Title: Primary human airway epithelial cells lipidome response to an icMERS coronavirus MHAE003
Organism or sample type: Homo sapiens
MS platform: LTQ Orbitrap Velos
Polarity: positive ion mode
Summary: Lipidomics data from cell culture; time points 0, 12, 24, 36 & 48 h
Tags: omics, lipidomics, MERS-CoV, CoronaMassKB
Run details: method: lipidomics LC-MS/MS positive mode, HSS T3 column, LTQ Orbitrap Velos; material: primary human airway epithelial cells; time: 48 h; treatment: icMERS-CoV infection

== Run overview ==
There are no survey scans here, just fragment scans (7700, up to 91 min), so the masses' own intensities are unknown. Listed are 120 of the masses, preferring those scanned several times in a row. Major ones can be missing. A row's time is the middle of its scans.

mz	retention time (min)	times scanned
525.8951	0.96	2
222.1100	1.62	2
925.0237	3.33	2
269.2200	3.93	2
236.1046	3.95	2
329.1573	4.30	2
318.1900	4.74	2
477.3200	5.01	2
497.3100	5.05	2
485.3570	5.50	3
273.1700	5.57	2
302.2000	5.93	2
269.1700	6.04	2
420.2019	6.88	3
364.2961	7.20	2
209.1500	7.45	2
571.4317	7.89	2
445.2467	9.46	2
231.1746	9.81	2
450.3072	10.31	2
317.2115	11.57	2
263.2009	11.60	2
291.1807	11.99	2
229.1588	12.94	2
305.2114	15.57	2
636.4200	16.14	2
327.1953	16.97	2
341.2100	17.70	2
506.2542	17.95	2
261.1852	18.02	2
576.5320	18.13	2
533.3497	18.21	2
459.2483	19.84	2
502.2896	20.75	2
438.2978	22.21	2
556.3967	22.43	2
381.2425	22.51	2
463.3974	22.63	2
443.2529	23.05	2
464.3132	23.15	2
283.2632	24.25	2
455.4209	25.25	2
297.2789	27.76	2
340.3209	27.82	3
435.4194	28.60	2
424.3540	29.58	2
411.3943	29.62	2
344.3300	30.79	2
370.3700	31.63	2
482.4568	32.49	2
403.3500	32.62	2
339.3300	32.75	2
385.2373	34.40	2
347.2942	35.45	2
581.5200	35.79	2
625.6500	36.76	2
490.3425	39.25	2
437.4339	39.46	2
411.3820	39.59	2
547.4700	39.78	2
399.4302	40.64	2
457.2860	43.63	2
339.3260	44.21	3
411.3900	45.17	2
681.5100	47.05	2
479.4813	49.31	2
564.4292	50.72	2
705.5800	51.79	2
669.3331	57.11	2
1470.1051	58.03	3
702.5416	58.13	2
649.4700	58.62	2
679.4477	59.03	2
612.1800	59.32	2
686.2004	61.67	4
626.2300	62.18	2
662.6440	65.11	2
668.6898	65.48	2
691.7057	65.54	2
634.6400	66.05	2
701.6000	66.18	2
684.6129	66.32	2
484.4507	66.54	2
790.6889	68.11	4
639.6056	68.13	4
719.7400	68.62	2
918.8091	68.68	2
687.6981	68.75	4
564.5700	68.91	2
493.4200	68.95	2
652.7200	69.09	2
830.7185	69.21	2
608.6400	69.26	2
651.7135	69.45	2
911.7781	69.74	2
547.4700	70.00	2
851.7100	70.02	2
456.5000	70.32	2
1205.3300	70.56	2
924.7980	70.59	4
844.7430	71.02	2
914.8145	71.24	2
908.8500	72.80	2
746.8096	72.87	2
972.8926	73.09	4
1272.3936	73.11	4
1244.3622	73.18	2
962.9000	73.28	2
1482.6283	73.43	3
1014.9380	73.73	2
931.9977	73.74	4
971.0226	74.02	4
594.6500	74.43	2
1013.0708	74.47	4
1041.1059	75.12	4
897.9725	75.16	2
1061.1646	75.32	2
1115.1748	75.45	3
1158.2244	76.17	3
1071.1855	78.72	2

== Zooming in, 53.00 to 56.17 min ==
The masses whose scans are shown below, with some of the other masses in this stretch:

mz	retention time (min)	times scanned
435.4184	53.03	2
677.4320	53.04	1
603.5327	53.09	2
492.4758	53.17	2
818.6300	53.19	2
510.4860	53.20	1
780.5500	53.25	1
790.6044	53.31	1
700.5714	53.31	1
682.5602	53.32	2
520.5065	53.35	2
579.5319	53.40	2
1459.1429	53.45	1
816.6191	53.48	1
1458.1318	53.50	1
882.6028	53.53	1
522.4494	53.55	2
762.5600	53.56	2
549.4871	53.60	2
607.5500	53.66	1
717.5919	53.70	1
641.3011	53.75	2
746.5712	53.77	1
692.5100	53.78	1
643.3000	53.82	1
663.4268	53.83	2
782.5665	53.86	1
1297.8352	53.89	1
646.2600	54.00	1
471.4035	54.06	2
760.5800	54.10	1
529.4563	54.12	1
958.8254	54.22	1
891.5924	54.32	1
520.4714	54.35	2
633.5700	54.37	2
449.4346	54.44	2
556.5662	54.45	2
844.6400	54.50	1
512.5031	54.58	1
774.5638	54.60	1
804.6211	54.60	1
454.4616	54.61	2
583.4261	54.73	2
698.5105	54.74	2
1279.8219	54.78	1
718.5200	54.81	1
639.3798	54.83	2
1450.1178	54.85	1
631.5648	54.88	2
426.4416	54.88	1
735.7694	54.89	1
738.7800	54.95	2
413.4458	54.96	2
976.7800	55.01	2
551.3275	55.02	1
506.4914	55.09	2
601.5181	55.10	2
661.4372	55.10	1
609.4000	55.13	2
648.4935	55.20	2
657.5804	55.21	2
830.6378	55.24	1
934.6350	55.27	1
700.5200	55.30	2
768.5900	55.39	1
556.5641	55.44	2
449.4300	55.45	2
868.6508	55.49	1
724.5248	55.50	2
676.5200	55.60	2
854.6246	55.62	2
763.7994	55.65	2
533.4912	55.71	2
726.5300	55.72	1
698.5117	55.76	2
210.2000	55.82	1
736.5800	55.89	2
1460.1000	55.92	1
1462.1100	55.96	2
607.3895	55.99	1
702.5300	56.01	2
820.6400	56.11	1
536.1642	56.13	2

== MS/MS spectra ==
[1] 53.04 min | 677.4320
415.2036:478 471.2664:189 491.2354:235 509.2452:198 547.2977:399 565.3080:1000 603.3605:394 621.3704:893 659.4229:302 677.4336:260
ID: Best ion formula, uncertain: C42H62O5P+.
Peak formulas, by exact mass:
  415.2036 = C24H32O4P+
  471.2664 = C28H40O4P+
  491.2354 = C30H36O4P+
  509.2452 = C30H38O5P+
  547.2977 = C34H44O4P+
  565.3080 = C34H46O5P+
  603.3605 = C38H52O4P+ (loss of C4H10O)
  621.3704 = C38H54O5P+ (loss of C4H8)
  659.4229 = C42H60O4P+ (loss of H2O)
  677.4336 = C42H62O5P+ precursor

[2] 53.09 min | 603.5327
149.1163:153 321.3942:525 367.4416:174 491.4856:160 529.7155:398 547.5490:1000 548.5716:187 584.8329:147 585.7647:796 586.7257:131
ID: The ion is C39H71O4+. This scan alone may not settle the call.

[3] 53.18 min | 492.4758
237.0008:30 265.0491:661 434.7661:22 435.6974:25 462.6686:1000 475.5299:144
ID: The ion is C32H62NO2+. This scan alone may not settle the call. Much of the strong signal is not assigned to this ion.

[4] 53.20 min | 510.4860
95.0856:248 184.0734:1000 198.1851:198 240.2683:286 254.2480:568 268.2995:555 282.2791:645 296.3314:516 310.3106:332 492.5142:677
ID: By mass alone: 95.0856 C7H11+. Formula: undetermined. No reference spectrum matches.

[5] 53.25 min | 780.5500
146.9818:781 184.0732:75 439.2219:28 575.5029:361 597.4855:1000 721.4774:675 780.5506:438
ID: Ion C42H80NNaO8P+, likely [M+Na]+ of C42H80NO8P; structure open.
Peak formulas, by exact mass:
  146.9818 = C2H5NaO4P+
  721.4774 = C39H71NaO8P+ (loss of C3H9N)
  780.5506 = C42H80NNaO8P+ precursor

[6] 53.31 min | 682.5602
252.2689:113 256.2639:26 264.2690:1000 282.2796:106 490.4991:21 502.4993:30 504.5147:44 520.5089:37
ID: Tentatively the lipid HexCer 34:1;O2 (C40H77NO8, [M+H-H2O]+).
Peak formulas, by exact mass:
  252.2689 = C17H34N+
  264.2690 = C18H34N+
  282.2796 = C18H36NO+
  504.5147 = C34H66NO+

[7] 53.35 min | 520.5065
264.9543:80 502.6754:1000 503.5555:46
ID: The ion is C34H66NO2+. This scan alone may not settle the call. Much of the strong signal is not assigned to this ion.

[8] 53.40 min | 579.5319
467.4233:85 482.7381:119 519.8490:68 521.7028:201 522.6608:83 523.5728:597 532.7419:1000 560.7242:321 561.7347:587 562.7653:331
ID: The ion is C37H71O4+. This scan alone may not settle the call.

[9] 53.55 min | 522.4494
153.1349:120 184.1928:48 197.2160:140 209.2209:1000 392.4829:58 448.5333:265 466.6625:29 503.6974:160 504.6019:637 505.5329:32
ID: The ion is C32H60NO4+. This scan alone may not settle the call. Much of the strong signal is not assigned to this ion.

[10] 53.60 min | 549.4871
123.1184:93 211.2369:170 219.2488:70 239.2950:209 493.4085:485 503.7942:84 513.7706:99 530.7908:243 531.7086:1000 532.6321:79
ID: The ion is C35H65O4+. This scan alone may not settle the call.

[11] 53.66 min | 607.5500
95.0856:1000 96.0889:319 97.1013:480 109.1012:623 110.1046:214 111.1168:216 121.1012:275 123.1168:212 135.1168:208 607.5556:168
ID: By mass alone: 135.1168 C10H15+, 123.1168 C9H15+, 121.1012 C9H13+, 111.1168 C8H15+, 109.1012 C8H13+, 97.1013 C7H13+, 95.0856 C7H11+. Formula: undetermined. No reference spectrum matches.

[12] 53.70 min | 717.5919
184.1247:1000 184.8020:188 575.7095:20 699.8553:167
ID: Best ion formula, uncertain: C40H82N2O6P+.

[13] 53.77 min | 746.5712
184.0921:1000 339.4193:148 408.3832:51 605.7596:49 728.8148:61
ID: Best ion formula, uncertain: C41H81NO8P+. This scan alone may not settle the call. Much of the strong signal is not assigned to this ion.

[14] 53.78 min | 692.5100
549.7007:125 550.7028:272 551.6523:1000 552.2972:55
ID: Best ion formula, uncertain: C40H70NO8+. This scan alone may not settle the call. Much of the strong signal is not assigned to this ion.

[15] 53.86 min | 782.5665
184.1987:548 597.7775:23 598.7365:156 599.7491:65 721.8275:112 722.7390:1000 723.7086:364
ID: Best ion formula, uncertain: C44H81NO8P+. Much of the strong signal is not assigned to this ion.

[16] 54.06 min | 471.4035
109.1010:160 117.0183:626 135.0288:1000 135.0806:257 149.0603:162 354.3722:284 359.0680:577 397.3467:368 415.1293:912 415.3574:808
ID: Best ion formula, uncertain: C28H55O5+. Another ion of the same compound would help confirm this.

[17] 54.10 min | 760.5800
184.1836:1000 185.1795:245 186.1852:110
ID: Best ion formula, uncertain: C42H83NO8P+.

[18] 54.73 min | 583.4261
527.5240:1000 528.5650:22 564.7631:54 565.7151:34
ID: Best ion formula, uncertain: C37H60O3P+. This scan alone may not settle the call. Much of the strong signal is not assigned to this ion.

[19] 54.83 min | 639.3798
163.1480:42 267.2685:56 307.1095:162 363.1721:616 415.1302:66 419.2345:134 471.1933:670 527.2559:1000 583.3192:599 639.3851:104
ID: Mass differences fit C4H8 to 583.3192. Tentative formulas, best first: C38H56O6P+, score 0.11. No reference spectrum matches.

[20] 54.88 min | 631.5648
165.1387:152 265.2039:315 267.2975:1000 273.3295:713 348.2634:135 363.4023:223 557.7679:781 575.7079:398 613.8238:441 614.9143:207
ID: Best ion formula, uncertain: C41H75O4+. This scan alone may not settle the call.

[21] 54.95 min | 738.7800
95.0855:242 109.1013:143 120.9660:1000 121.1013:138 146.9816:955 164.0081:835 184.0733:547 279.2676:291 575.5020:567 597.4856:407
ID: By mass alone: 121.1013 C9H13+, 109.1013 C8H13+, 95.0855 C7H11+. Formula: undetermined. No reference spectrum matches.

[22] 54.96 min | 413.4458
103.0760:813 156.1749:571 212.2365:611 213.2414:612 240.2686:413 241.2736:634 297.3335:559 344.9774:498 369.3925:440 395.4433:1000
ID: By mass alone: 156.1749 C10H22N+, 103.0760 C5H11O2+. Formula: undetermined. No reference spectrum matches.

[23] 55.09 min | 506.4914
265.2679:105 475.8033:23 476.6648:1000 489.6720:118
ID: The ion is C33H64NO2+. This scan alone may not settle the call. Much of the strong signal is not assigned to this ion.

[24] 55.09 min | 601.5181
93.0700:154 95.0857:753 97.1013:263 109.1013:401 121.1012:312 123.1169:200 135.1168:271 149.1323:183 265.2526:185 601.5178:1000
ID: Ion C39H69O4+, likely [M+H-H2O]+ of C39H70O5; structure open.
Peak formulas, by exact mass:
  93.0700 = C7H9+
  95.0857 = C7H11+
  97.1013 = C7H13+
  109.1013 = C8H13+
  121.1012 = C9H13+
  123.1169 = C9H15+
  135.1168 = C10H15+
  149.1323 = C11H17+
  265.2526 = C18H33O+
  601.5178 = C39H69O4+ precursor

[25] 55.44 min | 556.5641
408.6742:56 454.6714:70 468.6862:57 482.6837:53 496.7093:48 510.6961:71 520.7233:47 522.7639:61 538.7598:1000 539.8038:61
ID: Best ion formula, uncertain: C35H74NO3+. This scan alone may not settle the call. Much of the strong signal is not assigned to this ion.

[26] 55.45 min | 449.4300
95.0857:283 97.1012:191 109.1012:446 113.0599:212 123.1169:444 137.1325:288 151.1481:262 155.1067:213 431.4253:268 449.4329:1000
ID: By mass alone: 151.1481 C11H19+, 137.1325 C10H17+, 123.1169 C9H15+, 109.1012 C8H13+, 97.1012 C7H13+, 95.0857 C7H11+. Formula: undetermined. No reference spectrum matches.

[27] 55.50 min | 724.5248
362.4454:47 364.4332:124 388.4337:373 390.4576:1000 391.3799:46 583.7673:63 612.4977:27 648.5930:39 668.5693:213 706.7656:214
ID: The ion is C41H75NO7P+. This scan alone may not settle the call. Much of the strong signal is not assigned to this ion.

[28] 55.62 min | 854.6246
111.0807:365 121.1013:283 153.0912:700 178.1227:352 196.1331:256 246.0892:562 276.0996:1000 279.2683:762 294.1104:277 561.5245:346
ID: By mass alone: 121.1013 C9H13+. Formula: undetermined. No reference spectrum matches.

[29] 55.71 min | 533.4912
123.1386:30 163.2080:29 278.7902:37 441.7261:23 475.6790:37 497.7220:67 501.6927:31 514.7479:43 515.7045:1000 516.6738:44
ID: The ion is C35H65O3+. This scan alone may not settle the call. Much of the strong signal is not assigned to this ion.

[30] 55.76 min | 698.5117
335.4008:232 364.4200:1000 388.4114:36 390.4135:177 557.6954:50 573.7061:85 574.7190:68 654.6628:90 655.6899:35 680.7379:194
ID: The ion is C39H73NO7P+. This scan alone may not settle the call. Much of the strong signal is not assigned to this ion.

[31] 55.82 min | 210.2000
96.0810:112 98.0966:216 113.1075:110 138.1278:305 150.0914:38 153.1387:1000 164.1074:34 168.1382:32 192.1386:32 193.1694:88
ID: Formula: undetermined. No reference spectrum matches.

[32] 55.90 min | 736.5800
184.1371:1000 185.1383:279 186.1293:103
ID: Tentatively the lipid PC O-32:0;O (C40H82NO8P, [M+H]+). This scan alone may not settle the call.
Peak formulas, by exact mass:
  186.1293 = C13H16N+

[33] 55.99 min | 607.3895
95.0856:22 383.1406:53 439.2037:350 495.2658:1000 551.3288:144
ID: Ion C38H56O4P+, likely [M+H]+ of C38H55O4P; structure open. Class: Organic phosphoric acids and derivatives.
Peak formulas, by exact mass:
  383.1406 = C22H24O4P+
  439.2037 = C26H32O4P+
  495.2658 = C30H40O4P+
  551.3288 = C34H48O4P+ (loss of C4H8)
Candidates for C38H55O4P [M+H]+, with the chance of each:
  CC(C)(C)c1ccc(OP(=O)(Oc2ccc(C(C)(C)C)cc2C(C)(C)C)Oc2ccc(C(C)(C)C)cc2C(C)(C)C)cc1 (in silico) (0.16)
  (2-tert-butylphenyl) bis(2,4-ditert-butylphenyl) phosphate, CC(C)(C)c1ccc(OP(=O)(Oc2ccccc2C(C)(C)C)Oc2ccc(C(C)(C)C)cc2C(C)(C)C)c(C(C)(C)C)c1 (0.04)
  other (0.80)

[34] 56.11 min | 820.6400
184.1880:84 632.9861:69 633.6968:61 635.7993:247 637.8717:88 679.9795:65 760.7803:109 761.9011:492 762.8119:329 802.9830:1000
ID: Best ion formula, uncertain: C45H91NO9P+. This scan alone may not settle the call. Much of the strong signal is not assigned to this ion.

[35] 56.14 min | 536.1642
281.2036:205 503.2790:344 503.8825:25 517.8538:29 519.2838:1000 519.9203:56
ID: Reads as siloxane background ion. This scan alone may not settle the call.

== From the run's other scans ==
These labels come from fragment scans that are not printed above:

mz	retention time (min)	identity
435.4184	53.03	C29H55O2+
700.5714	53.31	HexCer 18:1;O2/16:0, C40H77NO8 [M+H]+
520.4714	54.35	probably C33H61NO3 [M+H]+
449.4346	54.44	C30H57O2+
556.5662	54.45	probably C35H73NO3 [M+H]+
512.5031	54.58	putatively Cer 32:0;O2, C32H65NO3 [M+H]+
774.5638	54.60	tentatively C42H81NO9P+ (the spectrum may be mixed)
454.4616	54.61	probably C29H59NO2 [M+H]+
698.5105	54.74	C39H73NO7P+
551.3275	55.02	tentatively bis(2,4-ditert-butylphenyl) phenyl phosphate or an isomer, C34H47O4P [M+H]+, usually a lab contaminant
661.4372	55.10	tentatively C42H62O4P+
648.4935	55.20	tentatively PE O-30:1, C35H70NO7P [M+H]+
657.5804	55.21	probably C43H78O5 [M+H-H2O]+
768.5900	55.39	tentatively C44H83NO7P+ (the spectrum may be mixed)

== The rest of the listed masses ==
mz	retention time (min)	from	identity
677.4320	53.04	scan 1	tentatively C42H62O5P+
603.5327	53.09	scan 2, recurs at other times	probably C39H71O4+ (perhaps background, or a peak's tail)
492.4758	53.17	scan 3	probably C32H62NO2+ (the spectrum may be mixed)
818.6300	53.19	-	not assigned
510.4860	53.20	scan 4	not assigned
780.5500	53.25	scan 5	probably C42H80NO8P [M+Na]+
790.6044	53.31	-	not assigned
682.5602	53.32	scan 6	tentatively HexCer 34:1;O2, C40H77NO8 [M+H-H2O]+
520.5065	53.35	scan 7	probably C34H66NO2+ (the spectrum may be mixed)
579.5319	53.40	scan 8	probably C37H71O4+
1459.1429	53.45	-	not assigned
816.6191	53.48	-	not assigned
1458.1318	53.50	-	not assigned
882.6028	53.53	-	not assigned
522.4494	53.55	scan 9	probably C32H60NO4+ (the spectrum may be mixed)
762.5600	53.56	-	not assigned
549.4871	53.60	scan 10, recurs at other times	probably C35H65O4+ (perhaps background, or a peak's tail)
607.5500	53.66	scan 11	not assigned
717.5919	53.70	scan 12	tentatively C40H82N2O6P+
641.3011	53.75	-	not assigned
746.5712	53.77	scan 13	tentatively C41H81NO8P+ (the spectrum may be mixed)
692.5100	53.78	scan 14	tentatively C40H70NO8+ (the spectrum may be mixed)
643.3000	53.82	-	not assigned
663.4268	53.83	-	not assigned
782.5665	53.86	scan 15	tentatively C44H81NO8P+ (the spectrum may be mixed)
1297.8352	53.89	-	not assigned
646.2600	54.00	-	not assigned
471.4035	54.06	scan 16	tentatively C28H55O5+
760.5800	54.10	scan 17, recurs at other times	tentatively C42H83NO8P+ (perhaps background, or a peak's tail)
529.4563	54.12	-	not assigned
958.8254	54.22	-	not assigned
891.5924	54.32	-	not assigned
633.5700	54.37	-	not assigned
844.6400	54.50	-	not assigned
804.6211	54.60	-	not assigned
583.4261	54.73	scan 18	tentatively C37H60O3P+ (the spectrum may be mixed)
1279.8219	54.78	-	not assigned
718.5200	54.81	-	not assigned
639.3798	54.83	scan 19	not assigned
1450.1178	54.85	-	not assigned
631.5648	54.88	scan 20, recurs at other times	tentatively C41H75O4+ (perhaps background, or a peak's tail)
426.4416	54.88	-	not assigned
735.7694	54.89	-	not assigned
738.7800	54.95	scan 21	not assigned
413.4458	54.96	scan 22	not assigned
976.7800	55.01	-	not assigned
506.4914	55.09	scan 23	probably C33H64NO2+ (the spectrum may be mixed)
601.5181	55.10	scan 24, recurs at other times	probably C39H70O5 [M+H-H2O]+ (perhaps background, or a peak's tail)
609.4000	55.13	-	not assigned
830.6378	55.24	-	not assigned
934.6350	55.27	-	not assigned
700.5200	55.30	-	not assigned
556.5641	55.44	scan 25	tentatively C35H74NO3+ (the spectrum may be mixed)
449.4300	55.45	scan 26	not assigned
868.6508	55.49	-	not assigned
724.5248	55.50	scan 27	probably C41H75NO7P+ (the spectrum may be mixed)
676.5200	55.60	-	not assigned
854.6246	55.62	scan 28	not assigned
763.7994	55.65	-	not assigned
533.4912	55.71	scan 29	probably C35H65O3+ (the spectrum may be mixed)
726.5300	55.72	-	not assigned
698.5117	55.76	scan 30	probably C39H73NO7P+ (the spectrum may be mixed)
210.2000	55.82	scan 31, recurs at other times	not assigned (perhaps background, or a peak's tail)
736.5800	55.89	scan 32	tentatively PC O-32:0;O, C40H82NO8P [M+H]+
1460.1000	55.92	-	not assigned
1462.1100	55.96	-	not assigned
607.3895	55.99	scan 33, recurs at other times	probably C38H55O4P [M+H]+ (perhaps background, or a peak's tail)
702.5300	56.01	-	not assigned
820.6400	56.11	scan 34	tentatively C45H91NO9P+ (the spectrum may be mixed)
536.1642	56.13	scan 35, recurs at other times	probably a siloxane background ion (perhaps background, or a peak's tail)